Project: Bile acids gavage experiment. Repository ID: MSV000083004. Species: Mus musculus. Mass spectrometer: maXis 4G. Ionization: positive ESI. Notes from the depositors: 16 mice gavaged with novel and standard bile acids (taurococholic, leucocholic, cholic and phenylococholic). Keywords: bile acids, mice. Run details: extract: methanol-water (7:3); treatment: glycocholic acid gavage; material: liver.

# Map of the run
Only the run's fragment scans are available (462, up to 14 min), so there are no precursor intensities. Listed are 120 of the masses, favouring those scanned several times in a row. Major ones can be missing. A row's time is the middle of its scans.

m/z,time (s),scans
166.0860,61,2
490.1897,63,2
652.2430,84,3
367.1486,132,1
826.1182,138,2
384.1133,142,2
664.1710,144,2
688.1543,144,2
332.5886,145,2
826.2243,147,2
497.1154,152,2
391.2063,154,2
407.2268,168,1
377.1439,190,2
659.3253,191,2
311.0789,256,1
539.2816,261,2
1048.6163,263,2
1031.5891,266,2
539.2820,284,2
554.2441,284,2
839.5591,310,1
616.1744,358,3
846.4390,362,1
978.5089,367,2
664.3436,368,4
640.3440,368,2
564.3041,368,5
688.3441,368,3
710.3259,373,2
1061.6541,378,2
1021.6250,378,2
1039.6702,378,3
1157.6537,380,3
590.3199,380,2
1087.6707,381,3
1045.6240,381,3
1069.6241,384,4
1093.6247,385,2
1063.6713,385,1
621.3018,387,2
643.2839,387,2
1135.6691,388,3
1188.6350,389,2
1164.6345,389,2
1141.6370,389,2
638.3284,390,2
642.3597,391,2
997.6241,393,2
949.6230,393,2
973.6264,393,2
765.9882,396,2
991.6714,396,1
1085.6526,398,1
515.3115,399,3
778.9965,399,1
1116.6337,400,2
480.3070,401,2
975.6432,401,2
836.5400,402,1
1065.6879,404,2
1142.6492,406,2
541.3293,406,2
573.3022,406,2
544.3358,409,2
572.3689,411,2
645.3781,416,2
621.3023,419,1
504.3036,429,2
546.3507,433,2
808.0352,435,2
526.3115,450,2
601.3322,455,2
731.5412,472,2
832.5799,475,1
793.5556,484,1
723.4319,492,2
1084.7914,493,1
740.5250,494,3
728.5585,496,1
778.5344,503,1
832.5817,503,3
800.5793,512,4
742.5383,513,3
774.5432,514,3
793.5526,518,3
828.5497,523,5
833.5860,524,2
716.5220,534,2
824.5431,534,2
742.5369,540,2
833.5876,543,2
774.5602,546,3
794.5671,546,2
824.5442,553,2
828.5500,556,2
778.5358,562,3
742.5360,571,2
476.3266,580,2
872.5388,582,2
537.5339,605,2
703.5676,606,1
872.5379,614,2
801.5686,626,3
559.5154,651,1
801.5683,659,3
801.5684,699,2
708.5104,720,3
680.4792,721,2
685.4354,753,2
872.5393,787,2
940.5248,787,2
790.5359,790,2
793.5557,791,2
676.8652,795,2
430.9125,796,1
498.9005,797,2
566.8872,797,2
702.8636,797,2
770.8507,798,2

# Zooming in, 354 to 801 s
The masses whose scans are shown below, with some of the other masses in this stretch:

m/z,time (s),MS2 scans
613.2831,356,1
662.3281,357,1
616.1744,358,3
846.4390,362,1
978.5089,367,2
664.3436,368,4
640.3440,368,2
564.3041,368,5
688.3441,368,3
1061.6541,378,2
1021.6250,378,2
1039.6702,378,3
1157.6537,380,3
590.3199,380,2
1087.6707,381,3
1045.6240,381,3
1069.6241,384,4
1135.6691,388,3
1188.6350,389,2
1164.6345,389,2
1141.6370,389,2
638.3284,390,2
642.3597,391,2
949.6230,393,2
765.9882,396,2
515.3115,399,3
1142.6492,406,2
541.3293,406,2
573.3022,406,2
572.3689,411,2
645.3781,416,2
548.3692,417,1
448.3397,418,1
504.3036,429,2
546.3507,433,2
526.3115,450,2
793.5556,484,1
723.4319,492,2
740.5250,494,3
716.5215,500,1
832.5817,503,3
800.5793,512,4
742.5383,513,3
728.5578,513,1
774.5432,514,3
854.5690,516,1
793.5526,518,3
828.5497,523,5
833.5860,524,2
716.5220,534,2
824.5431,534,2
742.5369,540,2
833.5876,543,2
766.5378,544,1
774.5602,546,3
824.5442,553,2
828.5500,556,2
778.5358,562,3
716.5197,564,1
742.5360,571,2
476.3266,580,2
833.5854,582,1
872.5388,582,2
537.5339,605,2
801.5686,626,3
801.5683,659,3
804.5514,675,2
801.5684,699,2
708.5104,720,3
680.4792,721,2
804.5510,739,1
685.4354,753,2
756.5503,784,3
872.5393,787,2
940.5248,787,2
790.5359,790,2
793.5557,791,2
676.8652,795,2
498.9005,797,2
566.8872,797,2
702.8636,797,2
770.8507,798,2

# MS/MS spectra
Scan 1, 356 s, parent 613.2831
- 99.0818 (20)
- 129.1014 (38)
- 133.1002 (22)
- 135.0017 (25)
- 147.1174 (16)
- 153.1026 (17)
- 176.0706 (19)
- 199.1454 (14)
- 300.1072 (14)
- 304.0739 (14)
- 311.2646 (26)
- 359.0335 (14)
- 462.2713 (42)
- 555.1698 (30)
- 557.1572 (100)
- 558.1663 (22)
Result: Fragments with one fitting formula: 153.1026 C8H13N2O+, 147.1174 C11H15+.

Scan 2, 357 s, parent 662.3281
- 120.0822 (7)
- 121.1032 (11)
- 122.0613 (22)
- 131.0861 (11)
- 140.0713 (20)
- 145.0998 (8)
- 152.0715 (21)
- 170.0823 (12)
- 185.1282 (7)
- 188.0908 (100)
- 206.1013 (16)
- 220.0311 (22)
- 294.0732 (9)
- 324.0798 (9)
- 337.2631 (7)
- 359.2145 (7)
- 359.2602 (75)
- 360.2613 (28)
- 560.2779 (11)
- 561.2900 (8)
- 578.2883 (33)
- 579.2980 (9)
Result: Ion C31H53NO12P+, likely [M+H]+ of C31H52NO12P; structure open. A better scan would help confirm this.
Possible structures for C31H52NO12P [M+H]+ (probability):
  CCC=CCC=CCC=CCC=CCC=CCCCC(=O)OC(CO)COP(=O)(O)OCCNCC1(O)OCC(O)C(O)C1O (in silico), p=0.14
  CCC=CCC=CCC=CCC=CCC=CCCCC(=O)OCC(O)COP(=O)(O)OCCNCC1(O)OCC(O)C(O)C1O (in silico), p=0.04
  none of these, p=0.82
Fragment ions:
  131.0861 = C10H11+
  140.0713 = C7H10NO2+
  152.0715 = C8H10NO2+
  294.0732 = C10H17NO7P+
  359.2602 = C26H33N+•
  560.2779 = C30H43NO7P+
  578.2883 = C30H45NO8P+

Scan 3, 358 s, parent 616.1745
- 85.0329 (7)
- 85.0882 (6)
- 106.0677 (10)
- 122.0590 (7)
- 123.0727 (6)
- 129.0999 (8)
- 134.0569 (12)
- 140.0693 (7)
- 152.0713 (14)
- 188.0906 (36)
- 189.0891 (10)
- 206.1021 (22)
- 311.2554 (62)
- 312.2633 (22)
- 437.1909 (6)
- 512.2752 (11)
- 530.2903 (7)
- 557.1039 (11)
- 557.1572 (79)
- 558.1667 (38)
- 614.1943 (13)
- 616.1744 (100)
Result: Precursor loses C3H9N to 557.1039. Fragments with one fitting formula: 152.0713 C8H10NO2+.

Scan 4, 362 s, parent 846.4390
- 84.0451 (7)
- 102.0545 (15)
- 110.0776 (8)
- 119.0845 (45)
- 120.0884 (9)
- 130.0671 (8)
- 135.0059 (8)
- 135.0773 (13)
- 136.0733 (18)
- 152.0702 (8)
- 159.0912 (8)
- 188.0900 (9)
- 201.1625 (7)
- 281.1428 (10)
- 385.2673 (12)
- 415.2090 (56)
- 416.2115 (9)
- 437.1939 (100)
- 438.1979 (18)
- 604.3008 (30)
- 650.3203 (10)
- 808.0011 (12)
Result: Ion formula probably C48H64NO12+. This ion alone may not settle the call.

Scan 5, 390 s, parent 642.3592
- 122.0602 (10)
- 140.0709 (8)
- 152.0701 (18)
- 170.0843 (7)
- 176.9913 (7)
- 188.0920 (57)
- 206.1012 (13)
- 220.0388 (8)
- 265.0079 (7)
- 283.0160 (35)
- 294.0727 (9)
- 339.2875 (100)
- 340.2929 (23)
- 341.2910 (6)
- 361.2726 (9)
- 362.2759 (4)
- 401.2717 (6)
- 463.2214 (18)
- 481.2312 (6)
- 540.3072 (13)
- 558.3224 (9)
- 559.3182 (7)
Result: Fragments with one fitting formula: 140.0709 C7H10NO2+, 122.0602 C7H8NO+.

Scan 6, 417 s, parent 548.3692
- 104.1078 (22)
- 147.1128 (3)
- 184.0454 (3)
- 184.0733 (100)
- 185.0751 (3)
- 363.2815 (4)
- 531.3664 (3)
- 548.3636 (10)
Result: [M+H]+ of LPC 20:2, C28H54NO7P (rule-based lipid annotation). Double-bond position and branching are not determined.
Fragment ions:
  104.1078 = C5H14NO+

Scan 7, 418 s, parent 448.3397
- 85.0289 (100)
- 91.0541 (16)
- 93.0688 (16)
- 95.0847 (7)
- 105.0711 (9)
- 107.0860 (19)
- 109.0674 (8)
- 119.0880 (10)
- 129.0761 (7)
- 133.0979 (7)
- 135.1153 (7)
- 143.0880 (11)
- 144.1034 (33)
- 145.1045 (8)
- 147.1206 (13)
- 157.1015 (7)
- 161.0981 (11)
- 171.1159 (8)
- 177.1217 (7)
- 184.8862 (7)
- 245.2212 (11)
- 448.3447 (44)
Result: Ion formula C27H46NO4+; adduct and structure open.
Fragment ions:
  85.0289 = C4H5O2+
  91.0541 = C7H7+
  95.0847 = C7H11+
  107.0860 = C8H11+
  157.1015 = C12H13+
  171.1159 = C13H15+
  448.3447 = C27H46NO4+ precursor

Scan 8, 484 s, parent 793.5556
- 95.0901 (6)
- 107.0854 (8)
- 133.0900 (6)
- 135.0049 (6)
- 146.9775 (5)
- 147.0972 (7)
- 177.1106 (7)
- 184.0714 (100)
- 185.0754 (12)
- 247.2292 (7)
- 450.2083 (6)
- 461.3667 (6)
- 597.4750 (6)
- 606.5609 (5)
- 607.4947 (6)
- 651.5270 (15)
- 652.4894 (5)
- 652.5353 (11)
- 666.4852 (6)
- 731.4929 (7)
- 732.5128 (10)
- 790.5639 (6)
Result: Ion formula probably C45H79NO8P+. What was isolated is the M+1 isotope of that ion.

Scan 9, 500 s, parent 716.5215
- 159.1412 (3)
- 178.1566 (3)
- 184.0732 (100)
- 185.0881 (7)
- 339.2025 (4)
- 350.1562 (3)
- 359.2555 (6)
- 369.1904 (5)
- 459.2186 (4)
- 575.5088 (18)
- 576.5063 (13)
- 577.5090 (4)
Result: Level 4: C39H75NO8P+.

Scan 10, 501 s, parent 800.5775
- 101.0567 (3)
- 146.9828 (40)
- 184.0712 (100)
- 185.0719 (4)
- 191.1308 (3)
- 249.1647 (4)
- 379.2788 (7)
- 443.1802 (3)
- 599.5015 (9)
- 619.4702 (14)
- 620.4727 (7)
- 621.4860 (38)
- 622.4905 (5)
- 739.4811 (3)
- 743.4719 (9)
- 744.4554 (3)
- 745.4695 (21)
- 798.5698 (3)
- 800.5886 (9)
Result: Ion formula C44H83NO9P+; adduct and structure open.

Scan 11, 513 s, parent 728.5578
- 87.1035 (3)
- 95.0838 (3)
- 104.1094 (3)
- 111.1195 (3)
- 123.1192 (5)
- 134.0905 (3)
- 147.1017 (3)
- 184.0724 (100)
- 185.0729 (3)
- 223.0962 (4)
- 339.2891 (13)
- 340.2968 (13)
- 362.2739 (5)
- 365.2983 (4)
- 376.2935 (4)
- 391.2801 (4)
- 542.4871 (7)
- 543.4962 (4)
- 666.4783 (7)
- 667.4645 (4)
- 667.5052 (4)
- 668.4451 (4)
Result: Formula only (level 4): ion C41H79NO7P+; adduct uncertain.
Fragment ions:
  339.2891 = C21H39O3+
  667.5052 = C39H72O6P+ (C2H7NO lost)

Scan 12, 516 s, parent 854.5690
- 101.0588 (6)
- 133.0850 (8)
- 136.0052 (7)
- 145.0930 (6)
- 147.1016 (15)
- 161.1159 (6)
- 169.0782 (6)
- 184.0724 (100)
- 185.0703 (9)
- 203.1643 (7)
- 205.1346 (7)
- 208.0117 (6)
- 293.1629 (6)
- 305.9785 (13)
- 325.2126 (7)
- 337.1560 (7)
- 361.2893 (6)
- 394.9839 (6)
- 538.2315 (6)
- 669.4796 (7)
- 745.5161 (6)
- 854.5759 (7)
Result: Lipid: PC 42:10 (C50H80NO8P, [M+H]+).
Fragment ions:
  101.0588 = C5H9O2+
  147.1016 = C7H15O3+
  203.1643 = C11H23O3+
  337.1560 = C18H26O4P+
  361.2893 = C27H37+
  745.5161 = C44H74O7P+
  854.5759 = C50H81NO8P+ precursor

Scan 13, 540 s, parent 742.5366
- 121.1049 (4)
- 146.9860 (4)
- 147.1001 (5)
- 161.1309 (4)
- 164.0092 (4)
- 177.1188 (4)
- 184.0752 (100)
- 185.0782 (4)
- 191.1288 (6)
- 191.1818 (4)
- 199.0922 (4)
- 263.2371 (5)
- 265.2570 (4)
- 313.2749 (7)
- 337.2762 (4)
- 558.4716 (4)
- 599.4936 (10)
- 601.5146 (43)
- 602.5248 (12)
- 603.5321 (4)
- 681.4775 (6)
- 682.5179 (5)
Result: Ion formula C41H77NO8P+; adduct and structure open. Class: Glycerophospholipids.
Fragment ions:
  191.1288 = C9H19O4+
  263.2371 = C18H31O+
  313.2749 = C19H37O3+
  682.5179 = C39H73NO6P+ (C2H4O2 lost)

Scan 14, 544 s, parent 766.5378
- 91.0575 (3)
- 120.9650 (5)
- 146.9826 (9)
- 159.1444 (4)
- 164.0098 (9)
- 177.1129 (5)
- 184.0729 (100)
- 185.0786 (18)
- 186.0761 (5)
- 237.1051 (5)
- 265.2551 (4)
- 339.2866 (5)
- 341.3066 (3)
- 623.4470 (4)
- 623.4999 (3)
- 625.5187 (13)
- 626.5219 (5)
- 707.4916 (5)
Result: Ion formula probably C43H77NO8P+. A better scan would help confirm this.
Fragment ions:
  625.5187 = C41H69O4+

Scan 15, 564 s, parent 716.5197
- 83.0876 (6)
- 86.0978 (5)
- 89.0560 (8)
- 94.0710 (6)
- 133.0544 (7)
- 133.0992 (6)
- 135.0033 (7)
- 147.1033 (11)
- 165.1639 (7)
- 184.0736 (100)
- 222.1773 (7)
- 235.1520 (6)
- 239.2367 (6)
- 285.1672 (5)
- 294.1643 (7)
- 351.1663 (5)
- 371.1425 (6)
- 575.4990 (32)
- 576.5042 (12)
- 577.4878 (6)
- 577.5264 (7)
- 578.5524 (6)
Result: Ion formula C39H75NO8P+; adduct and structure open. Class: Glycerophospholipids.
Fragment ions:
  165.1639 = C12H21+
  239.2367 = C16H31O+
  578.5524 = C37H72NO3+

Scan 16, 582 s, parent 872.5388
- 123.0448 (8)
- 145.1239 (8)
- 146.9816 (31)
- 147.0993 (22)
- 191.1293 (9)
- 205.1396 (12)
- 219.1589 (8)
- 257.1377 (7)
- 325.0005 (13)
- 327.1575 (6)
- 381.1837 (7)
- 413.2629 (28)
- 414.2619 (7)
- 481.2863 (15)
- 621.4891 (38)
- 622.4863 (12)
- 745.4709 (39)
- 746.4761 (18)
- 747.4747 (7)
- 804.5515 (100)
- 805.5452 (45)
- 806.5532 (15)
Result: No confident match or formula.

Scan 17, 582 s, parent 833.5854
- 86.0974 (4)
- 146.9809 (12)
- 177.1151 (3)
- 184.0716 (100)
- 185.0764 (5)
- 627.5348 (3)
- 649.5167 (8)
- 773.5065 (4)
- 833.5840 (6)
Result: Ion formula probably C48H83NO8P+. What was isolated is the M+1 isotope of that ion.

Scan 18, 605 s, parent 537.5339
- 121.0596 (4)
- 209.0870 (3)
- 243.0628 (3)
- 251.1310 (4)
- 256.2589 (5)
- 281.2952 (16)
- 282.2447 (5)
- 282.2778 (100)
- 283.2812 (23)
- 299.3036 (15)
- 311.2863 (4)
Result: Ion formula C34H69N2O2+; adduct and structure open. A better scan would help confirm this.

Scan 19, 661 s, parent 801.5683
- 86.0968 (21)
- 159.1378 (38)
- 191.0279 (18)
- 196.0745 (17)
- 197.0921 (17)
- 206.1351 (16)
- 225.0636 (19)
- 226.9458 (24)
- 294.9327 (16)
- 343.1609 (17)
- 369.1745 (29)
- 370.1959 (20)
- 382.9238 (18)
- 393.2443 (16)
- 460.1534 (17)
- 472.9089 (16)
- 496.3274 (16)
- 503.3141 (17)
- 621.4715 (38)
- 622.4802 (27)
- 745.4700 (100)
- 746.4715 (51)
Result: Fragments with one fitting formula: 159.1378 C9H19O2+, 86.0968 C5H12N+. Possible markers: 86.0968 (leucine or isoleucine immonium).

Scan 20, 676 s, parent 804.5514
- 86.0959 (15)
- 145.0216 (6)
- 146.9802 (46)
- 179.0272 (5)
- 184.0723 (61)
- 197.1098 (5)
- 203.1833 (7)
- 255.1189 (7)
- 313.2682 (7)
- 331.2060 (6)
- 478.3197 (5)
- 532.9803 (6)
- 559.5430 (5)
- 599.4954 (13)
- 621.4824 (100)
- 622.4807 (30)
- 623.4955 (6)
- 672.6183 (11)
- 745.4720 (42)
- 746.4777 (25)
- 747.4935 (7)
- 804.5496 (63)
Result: Ion formula C44H80NNaO8P+; adduct and structure open.

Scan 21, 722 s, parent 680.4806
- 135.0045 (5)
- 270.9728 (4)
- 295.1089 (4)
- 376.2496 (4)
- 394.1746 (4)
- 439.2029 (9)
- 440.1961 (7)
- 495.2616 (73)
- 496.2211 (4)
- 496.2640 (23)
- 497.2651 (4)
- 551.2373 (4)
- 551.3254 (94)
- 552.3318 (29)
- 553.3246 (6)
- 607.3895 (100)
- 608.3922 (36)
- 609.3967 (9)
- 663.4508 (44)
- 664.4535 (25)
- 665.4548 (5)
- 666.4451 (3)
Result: Ion formula probably C42H67NO4P+. A better scan would help confirm this.

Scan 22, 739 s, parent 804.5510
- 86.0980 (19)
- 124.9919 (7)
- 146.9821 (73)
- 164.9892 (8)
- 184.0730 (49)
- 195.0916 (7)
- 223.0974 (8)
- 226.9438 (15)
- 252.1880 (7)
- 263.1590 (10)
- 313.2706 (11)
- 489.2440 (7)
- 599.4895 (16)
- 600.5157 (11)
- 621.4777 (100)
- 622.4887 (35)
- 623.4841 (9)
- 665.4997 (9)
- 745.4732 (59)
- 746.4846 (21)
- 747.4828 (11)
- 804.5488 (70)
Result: Ion C44H80NNaO8P+, likely [M+Na]+ of C44H80NO8P; structure open.
Fragment ions:
  146.9821 = C2H5NaO4P+
  223.0974 = C12H15O4+
  600.5157 = C42H66NO+
  746.4846 = C41H72NaO8P+•
  747.4828 = C40H71NNaO8P+•
  804.5488 = C44H80NNaO8P+ precursor

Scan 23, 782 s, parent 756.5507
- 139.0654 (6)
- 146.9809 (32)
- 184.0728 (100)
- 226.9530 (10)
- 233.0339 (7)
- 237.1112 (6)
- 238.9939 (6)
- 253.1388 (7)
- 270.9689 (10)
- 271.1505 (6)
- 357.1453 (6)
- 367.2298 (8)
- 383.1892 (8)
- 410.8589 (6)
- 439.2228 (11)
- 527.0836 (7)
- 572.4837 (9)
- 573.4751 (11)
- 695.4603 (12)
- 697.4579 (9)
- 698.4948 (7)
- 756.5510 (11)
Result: Ion C42H79NO8P+, likely [M+H]+ of C42H78NO8P; structure open.
Fragment ions:
  237.1112 = C13H17O4+
  357.1453 = C17H26O6P+
  572.4837 = C40H62NO+
  573.4751 = C36H63NO4+•
  756.5510 = C42H79NO8P+ precursor

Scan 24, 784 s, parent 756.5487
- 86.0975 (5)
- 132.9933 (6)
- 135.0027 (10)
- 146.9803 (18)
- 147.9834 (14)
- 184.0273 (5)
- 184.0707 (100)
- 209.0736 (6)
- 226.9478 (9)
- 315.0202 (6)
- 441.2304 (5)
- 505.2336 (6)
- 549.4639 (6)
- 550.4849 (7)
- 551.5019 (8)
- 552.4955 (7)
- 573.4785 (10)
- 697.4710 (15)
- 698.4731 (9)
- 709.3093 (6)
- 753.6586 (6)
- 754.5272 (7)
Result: Ion formula probably C42H79NO8P+. A better scan would help confirm this.

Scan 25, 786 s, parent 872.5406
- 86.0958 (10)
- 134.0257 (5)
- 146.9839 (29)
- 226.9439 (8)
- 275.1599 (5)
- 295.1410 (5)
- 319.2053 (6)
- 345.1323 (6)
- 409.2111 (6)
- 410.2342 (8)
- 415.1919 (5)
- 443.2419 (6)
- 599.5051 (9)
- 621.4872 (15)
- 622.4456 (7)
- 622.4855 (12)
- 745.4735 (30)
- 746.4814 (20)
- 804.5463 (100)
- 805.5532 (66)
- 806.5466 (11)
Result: Ion formula probably C47H80NNaO10P+. This ion alone may not settle the call.

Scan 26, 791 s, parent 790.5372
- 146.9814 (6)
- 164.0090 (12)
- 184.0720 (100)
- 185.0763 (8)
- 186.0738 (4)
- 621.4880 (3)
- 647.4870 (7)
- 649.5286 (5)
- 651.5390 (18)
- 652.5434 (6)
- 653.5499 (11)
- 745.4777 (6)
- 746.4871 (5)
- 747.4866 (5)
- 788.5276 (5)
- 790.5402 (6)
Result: Ion formula probably C45H77NO8P+. A better scan would help confirm this.

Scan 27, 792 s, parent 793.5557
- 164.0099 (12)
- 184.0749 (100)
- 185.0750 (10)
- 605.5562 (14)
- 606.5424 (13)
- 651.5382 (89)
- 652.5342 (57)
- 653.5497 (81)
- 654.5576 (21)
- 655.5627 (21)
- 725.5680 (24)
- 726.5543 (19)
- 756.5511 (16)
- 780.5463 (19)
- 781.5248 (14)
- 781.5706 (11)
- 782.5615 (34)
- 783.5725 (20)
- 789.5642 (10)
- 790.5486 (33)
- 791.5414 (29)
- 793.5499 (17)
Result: Ion formula probably C45H79NO8P+. What was isolated is the M+1 isotope of that ion.

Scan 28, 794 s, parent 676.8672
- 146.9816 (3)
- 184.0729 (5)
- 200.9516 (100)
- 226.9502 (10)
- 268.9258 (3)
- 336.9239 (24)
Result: Likely inorganic or metal-containing ion.

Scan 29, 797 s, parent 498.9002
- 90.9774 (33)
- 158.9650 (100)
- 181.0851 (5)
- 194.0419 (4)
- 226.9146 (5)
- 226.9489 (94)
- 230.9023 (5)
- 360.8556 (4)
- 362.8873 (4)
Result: Likely salt cluster ion.

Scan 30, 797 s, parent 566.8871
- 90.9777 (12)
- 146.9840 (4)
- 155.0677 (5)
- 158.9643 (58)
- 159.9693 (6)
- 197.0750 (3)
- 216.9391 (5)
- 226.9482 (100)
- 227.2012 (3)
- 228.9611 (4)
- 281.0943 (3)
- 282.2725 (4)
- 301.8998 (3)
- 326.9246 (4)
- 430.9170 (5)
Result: Likely salt cluster ion.

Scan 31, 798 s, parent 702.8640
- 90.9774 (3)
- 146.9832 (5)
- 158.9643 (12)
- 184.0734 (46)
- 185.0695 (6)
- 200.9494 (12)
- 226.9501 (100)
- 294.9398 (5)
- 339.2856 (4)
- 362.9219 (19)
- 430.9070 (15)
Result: Likely salt cluster ion. A better scan would help confirm this.

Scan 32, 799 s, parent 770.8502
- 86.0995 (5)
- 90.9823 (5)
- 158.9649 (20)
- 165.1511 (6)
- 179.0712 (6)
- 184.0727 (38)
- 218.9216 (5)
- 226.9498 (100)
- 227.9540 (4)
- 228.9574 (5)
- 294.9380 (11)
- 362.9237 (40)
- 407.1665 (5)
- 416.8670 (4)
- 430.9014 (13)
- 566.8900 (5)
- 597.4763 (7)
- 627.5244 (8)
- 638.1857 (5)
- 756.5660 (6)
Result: Likely salt cluster ion. A better scan would help confirm this.

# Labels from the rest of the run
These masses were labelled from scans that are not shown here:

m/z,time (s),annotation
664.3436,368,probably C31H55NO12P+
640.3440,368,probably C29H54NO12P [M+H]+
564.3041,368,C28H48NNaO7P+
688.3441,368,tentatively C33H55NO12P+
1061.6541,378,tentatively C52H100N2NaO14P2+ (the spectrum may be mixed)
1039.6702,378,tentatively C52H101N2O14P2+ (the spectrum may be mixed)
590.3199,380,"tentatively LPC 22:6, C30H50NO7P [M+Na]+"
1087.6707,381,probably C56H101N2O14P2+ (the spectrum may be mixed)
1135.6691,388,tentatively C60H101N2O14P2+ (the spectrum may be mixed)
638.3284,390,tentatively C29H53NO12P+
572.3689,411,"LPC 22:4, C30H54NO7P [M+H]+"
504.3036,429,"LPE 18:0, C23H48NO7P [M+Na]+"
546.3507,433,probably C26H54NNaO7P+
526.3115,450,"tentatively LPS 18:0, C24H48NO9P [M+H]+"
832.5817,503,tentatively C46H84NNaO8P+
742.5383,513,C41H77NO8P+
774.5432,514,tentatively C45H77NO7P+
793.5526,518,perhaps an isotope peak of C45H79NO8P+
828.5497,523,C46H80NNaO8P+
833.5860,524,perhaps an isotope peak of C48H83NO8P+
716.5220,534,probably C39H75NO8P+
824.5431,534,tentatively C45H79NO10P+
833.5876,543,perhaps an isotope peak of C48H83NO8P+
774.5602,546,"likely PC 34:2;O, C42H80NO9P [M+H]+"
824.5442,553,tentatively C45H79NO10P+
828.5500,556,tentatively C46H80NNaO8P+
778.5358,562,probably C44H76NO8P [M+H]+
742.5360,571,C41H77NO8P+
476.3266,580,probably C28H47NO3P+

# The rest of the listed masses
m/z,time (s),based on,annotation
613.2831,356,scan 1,not assigned
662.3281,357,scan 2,probably C31H52NO12P [M+H]+
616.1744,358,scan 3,not assigned
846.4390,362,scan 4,tentatively C48H64NO12+
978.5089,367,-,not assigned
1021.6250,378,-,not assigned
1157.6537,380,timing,probably [2M+Na]+ of the molecule that gives 590.3199 (tentatively LPC 22:6)
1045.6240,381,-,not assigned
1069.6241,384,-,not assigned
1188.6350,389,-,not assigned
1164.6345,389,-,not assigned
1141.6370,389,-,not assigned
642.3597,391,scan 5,not assigned
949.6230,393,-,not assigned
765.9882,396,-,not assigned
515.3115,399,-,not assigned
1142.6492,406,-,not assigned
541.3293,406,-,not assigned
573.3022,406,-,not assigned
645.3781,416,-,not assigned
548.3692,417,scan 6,"LPC 20:2, C28H54NO7P [M+H]+"
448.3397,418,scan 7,C27H46NO4+
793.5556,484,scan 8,perhaps an isotope peak of C45H79NO8P+
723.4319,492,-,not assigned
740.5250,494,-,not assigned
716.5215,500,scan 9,C39H75NO8P+
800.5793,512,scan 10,probably C44H83NO9P+
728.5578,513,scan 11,C41H79NO7P+
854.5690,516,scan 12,"PC 42:10, C50H80NO8P [M+H]+"
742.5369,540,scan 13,C41H77NO8P+
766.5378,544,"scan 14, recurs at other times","tentatively C43H77NO8P+ (perhaps background, or a peak's tail)"
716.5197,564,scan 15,C39H75NO8P+
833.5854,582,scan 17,perhaps an isotope peak of C48H83NO8P+
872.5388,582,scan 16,not assigned
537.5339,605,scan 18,probably C34H69N2O2+
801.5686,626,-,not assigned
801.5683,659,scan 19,not assigned
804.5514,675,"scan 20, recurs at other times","probably C44H80NNaO8P+ (perhaps background, or a peak's tail)"
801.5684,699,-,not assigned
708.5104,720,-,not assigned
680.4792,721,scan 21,tentatively C42H67NO4P+
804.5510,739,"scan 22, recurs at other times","probably C44H80NO8P [M+Na]+ (perhaps background, or a peak's tail)"
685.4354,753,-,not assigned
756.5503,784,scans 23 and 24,probably C42H78NO8P [M+H]+
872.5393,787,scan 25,tentatively C47H80NNaO10P+
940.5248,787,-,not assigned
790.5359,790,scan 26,tentatively C45H77NO8P+
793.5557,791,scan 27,perhaps an isotope peak of C45H79NO8P+
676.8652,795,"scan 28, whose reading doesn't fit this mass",not assigned
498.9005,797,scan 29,probably a salt cluster ion
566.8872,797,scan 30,probably a salt cluster ion
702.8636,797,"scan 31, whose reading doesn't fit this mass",not assigned
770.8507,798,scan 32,probably a salt cluster ion

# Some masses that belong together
- At 380 s, 2 masses probably come from one molecule, tentatively LPC 22:6 (C30H50NO7P): 590.3199 [M+Na]+ and 1157.6537 [2M+Na]+.